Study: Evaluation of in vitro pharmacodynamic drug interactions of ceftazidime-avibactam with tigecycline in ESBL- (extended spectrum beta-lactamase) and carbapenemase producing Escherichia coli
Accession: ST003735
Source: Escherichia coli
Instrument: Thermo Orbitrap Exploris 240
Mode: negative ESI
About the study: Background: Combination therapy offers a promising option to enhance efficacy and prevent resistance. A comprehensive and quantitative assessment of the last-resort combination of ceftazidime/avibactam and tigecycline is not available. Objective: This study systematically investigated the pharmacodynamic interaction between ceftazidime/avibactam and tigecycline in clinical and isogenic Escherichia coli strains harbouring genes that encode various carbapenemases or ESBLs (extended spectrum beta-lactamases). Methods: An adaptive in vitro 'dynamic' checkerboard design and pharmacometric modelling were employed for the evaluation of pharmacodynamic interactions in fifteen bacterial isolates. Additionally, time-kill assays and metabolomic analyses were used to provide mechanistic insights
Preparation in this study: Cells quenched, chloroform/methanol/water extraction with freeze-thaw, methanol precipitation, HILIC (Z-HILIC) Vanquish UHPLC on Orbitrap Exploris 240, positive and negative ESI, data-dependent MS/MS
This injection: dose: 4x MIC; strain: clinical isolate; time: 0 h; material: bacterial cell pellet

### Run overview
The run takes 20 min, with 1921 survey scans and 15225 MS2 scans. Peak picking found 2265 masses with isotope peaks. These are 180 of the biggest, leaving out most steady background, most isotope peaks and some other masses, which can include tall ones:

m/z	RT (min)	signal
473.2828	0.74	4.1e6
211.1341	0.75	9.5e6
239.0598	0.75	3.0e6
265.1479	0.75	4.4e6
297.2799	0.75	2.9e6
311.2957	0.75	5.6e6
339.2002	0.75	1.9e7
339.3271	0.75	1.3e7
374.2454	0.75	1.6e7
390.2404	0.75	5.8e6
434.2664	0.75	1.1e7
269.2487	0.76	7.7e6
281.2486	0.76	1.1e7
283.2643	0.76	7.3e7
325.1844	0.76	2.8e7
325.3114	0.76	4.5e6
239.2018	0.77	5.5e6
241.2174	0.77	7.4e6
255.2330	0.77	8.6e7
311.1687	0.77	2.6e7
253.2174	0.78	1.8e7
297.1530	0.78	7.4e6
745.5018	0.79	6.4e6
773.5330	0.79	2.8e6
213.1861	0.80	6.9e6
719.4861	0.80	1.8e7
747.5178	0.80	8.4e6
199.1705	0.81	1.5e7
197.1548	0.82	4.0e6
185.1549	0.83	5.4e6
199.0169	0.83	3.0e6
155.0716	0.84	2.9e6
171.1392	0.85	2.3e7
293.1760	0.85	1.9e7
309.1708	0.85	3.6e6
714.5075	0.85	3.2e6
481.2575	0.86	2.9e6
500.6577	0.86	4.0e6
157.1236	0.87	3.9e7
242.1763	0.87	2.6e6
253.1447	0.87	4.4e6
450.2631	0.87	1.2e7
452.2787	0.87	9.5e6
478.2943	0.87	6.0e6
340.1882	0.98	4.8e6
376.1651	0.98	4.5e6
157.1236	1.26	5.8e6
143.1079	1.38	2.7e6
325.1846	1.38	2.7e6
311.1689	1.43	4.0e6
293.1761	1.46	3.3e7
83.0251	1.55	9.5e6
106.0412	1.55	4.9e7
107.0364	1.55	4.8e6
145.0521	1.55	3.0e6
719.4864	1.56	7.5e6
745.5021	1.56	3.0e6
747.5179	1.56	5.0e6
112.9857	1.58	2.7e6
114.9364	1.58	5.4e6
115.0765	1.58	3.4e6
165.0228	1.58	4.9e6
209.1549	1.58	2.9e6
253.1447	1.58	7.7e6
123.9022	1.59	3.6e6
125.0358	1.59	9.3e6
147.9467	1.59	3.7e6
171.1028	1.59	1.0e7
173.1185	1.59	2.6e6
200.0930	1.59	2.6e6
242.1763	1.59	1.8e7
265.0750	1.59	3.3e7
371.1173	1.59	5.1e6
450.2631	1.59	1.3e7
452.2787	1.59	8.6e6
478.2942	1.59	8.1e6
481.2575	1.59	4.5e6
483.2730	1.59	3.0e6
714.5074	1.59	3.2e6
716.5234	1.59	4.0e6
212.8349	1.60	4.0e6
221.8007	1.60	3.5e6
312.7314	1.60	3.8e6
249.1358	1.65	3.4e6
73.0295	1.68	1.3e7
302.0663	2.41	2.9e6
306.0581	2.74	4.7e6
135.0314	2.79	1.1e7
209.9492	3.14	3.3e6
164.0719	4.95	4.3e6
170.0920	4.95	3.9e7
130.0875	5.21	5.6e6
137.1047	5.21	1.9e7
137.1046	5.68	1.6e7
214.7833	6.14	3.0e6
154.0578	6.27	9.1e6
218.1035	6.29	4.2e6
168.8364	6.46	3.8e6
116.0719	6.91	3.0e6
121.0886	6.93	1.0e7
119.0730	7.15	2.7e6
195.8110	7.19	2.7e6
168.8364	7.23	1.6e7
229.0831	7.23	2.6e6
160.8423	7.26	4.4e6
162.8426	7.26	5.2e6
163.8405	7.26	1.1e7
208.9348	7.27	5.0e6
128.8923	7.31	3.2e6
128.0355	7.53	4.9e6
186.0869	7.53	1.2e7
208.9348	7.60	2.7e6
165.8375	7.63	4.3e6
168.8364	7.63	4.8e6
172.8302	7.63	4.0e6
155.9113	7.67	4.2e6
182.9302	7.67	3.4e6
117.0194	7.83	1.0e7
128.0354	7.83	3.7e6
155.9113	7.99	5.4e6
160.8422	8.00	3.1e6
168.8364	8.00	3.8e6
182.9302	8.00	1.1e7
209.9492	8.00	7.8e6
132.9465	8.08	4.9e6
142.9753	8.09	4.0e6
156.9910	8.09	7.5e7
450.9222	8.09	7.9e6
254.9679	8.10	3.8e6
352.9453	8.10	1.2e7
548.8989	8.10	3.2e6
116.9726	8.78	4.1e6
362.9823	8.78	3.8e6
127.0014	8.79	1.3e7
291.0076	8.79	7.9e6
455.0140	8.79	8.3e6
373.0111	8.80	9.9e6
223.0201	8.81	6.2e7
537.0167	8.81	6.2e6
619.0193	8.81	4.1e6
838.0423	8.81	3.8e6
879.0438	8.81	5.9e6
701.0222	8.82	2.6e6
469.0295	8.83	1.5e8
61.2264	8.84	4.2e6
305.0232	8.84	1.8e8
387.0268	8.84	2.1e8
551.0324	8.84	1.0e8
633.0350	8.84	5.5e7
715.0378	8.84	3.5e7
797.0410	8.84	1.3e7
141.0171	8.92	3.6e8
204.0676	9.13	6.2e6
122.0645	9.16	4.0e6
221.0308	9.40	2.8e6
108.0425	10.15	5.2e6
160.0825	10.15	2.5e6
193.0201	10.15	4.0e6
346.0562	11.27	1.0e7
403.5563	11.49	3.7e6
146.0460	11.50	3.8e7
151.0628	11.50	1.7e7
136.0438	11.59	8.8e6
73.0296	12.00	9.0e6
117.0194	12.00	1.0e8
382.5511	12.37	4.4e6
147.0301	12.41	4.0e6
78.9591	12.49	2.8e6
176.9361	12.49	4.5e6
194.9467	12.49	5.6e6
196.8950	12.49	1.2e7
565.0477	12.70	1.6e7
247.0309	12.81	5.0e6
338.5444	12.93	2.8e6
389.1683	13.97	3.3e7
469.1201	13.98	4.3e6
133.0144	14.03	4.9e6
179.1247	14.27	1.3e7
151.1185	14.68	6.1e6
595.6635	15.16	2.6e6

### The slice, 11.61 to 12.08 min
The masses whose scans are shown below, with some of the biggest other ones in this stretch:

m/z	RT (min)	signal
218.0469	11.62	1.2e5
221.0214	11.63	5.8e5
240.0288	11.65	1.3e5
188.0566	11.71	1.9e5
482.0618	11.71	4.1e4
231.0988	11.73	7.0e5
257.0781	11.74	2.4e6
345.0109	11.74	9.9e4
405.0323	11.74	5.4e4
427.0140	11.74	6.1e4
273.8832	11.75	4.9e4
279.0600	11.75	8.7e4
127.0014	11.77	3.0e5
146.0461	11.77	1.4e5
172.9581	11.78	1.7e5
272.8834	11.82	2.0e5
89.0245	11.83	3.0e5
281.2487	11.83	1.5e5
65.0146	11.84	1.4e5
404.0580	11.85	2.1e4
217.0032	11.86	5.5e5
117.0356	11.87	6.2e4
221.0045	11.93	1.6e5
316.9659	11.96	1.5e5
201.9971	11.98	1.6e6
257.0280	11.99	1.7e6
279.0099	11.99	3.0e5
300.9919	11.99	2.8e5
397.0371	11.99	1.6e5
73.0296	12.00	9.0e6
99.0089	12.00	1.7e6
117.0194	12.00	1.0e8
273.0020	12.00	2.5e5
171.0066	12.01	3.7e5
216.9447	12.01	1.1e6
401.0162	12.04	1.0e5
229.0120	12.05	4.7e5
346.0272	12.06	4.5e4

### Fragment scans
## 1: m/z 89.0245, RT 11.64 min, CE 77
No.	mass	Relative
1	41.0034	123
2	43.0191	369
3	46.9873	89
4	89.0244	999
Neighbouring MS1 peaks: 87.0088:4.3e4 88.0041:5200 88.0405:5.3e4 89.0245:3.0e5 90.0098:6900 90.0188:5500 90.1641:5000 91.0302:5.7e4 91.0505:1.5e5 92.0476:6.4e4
The ion is C3H5O3-. (p = 1.00).
Peak formulas, by exact mass:
  41.0034 C2HO- (CH4O2 lost)
  43.0191 C2H3O- (CH2O2 lost)
  89.0244 C3H5O3- precursor

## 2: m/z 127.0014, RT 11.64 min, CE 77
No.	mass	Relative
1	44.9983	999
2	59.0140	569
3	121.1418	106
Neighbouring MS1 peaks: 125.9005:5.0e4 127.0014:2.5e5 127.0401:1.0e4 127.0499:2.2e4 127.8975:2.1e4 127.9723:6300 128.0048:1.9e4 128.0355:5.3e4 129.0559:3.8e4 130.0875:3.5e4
Reads as salt cluster ion (C3H4O4Na-). This scan alone may not settle the call. (p = 0.95)

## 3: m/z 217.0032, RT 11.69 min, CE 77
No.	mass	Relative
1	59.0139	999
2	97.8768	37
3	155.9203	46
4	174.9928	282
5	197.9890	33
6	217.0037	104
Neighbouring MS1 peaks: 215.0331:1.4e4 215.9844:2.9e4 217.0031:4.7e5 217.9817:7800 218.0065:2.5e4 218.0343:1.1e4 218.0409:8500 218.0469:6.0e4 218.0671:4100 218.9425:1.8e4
Precursor loses C2H2O to 174.9928. Tentative formulas, best first: C4H11O6P2-, score 0.17.

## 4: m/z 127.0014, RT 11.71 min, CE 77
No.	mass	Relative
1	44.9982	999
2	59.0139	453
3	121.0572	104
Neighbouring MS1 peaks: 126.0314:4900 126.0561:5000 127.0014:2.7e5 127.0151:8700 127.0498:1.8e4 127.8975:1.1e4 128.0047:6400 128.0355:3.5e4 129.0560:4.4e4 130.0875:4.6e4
Reads as salt cluster ion (C3H4O4Na-). This scan alone may not settle the call. (p = 0.94)

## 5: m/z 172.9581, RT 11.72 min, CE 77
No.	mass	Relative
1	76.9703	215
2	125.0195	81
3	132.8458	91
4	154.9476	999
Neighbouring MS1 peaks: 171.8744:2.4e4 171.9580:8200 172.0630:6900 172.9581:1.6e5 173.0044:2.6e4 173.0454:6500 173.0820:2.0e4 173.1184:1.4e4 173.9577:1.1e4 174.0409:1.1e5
Reads as inorganic or metal-containing ion. (p = 0.65)

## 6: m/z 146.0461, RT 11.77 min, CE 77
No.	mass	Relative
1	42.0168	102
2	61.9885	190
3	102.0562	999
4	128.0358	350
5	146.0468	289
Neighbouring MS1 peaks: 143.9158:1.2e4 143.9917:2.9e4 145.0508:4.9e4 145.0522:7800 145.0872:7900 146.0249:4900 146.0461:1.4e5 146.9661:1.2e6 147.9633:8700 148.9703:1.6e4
The ion is C5H8NO4-. (p = 1.00). Likely class: Carboxylic acids and derivatives.
Peak formulas, by exact mass:
  102.0562 C4H8NO2- (CO2 lost)
  128.0358 C5H6NO3- (H2O lost)
  146.0468 C5H8NO4- precursor

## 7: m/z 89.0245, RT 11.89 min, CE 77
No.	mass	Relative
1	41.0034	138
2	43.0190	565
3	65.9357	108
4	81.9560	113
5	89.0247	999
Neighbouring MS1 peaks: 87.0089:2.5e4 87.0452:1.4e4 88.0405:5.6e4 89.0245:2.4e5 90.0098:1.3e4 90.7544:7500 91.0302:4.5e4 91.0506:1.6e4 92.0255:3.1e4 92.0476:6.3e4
The ion is C3H5O3-. (p = 1.00).
Peak formulas, by exact mass:
  41.0034 C2HO- (CH4O2 lost)
  43.0190 C2H3O- (CH2O2 lost)
  89.0247 C3H5O3- precursor

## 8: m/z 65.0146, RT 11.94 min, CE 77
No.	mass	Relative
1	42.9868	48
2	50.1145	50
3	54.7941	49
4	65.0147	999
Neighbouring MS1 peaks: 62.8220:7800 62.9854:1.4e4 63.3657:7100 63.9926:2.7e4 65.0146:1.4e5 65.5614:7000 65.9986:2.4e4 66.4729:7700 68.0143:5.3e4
Ion formula probably C3HN2-. This scan alone may not settle the call.

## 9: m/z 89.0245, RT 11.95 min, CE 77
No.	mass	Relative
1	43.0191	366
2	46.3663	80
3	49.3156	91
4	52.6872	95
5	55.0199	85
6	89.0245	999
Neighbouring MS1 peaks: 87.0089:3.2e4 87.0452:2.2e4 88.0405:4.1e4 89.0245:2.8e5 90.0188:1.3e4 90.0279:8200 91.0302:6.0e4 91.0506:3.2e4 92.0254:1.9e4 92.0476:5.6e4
The ion is C3H5O3-. This scan alone may not settle the call. (p = 0.98).
Peak formulas, by exact mass:
  43.0191 C2H3O- (CH2O2 lost)
  89.0245 C3H5O3- precursor

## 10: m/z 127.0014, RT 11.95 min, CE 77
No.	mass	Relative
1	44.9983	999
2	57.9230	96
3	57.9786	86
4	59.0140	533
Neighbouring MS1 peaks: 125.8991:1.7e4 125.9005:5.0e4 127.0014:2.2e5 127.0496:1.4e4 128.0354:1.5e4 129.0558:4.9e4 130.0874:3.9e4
Reads as salt cluster ion (C3H4O4Na-). (p = 0.97)

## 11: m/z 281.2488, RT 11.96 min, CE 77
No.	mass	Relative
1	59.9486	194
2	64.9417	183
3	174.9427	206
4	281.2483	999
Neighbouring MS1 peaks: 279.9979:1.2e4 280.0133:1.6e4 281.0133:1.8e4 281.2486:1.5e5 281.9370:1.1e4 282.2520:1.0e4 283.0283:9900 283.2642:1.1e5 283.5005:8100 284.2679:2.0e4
Ion formula probably C18H33O2-.

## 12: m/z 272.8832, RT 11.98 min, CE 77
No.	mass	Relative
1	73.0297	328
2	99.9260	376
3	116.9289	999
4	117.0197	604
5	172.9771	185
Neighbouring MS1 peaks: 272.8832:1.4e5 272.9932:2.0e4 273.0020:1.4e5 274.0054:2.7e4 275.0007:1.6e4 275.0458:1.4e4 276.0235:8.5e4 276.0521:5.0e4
Reads as inorganic or metal-containing ion. (p = 0.80) The spectrum may be mixed.

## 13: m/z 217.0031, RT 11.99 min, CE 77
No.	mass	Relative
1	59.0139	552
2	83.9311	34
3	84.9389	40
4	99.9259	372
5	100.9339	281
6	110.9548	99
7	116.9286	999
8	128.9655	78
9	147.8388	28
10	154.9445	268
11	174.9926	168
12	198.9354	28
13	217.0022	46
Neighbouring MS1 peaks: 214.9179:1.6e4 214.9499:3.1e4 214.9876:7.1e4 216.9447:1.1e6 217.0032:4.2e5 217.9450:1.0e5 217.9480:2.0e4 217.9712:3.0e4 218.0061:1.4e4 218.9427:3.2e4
No confident match or formula. The spectrum may be mixed.

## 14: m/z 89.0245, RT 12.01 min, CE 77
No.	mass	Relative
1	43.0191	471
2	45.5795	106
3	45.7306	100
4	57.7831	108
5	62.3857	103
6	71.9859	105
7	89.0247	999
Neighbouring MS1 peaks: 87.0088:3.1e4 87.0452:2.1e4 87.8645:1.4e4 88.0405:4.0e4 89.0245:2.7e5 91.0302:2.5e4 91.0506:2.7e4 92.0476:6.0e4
The ion is C3H5O3-. This scan alone may not settle the call.

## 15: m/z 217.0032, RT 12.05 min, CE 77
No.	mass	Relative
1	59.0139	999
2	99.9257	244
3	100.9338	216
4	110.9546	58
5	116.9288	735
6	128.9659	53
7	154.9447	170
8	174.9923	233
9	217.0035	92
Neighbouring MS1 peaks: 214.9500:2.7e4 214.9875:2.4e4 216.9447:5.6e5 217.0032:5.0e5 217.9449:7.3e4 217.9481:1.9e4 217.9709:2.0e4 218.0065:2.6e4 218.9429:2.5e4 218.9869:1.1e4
Unknown. The spectrum may be mixed.

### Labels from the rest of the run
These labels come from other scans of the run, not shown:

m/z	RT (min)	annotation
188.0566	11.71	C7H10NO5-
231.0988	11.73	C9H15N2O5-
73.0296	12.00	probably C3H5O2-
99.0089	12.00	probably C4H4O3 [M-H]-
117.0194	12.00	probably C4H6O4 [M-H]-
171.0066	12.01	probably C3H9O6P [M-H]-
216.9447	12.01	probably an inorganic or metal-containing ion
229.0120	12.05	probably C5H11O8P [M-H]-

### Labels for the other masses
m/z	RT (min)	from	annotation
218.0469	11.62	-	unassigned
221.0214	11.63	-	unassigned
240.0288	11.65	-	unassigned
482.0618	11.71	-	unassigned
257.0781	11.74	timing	probably [2M-H]- of the molecule that gives 188.0566 (C5H7NO3)
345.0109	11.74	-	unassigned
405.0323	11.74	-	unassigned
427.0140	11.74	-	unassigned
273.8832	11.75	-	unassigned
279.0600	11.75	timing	probably [2M+Na-2H]- of the molecule that gives 188.0566 (C5H7NO3)
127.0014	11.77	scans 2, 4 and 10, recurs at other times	probably a salt cluster ion (perhaps background, or a peak's tail)
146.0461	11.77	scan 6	C5H8NO4-
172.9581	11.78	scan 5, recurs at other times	probably an inorganic or metal-containing ion (perhaps background, or a peak's tail)
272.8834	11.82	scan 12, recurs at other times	probably an inorganic or metal-containing ion (perhaps background, or a peak's tail)
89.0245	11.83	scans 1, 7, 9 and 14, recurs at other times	C3H5O3- (perhaps background, or a peak's tail)
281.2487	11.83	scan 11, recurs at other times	tentatively C18H33O2- (perhaps background, or a peak's tail)
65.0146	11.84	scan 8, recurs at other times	tentatively C3HN2- (perhaps background, or a peak's tail)
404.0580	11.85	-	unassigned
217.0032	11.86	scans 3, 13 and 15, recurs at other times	unassigned (perhaps background, or a peak's tail)
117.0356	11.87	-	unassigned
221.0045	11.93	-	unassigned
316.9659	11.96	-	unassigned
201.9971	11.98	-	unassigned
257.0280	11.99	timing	probably [2M+Na-2H]- of the molecule that gives 117.0194 (C4H6O4)
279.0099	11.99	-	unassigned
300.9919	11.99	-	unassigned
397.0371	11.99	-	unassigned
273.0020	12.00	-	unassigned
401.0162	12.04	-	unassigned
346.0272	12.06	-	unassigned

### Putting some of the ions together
- At 11.71 min, 3 masses probably come from one molecule, C5H7NO3: 188.0566 [M+CH3COO]-, 257.0781 [2M-H]- and 279.0600 [2M+Na-2H]-.
- At 12.00 min, 2 masses probably come from one molecule, C4H6O4: 117.0194 [M-H]- and 257.0280 [2M+Na-2H]-.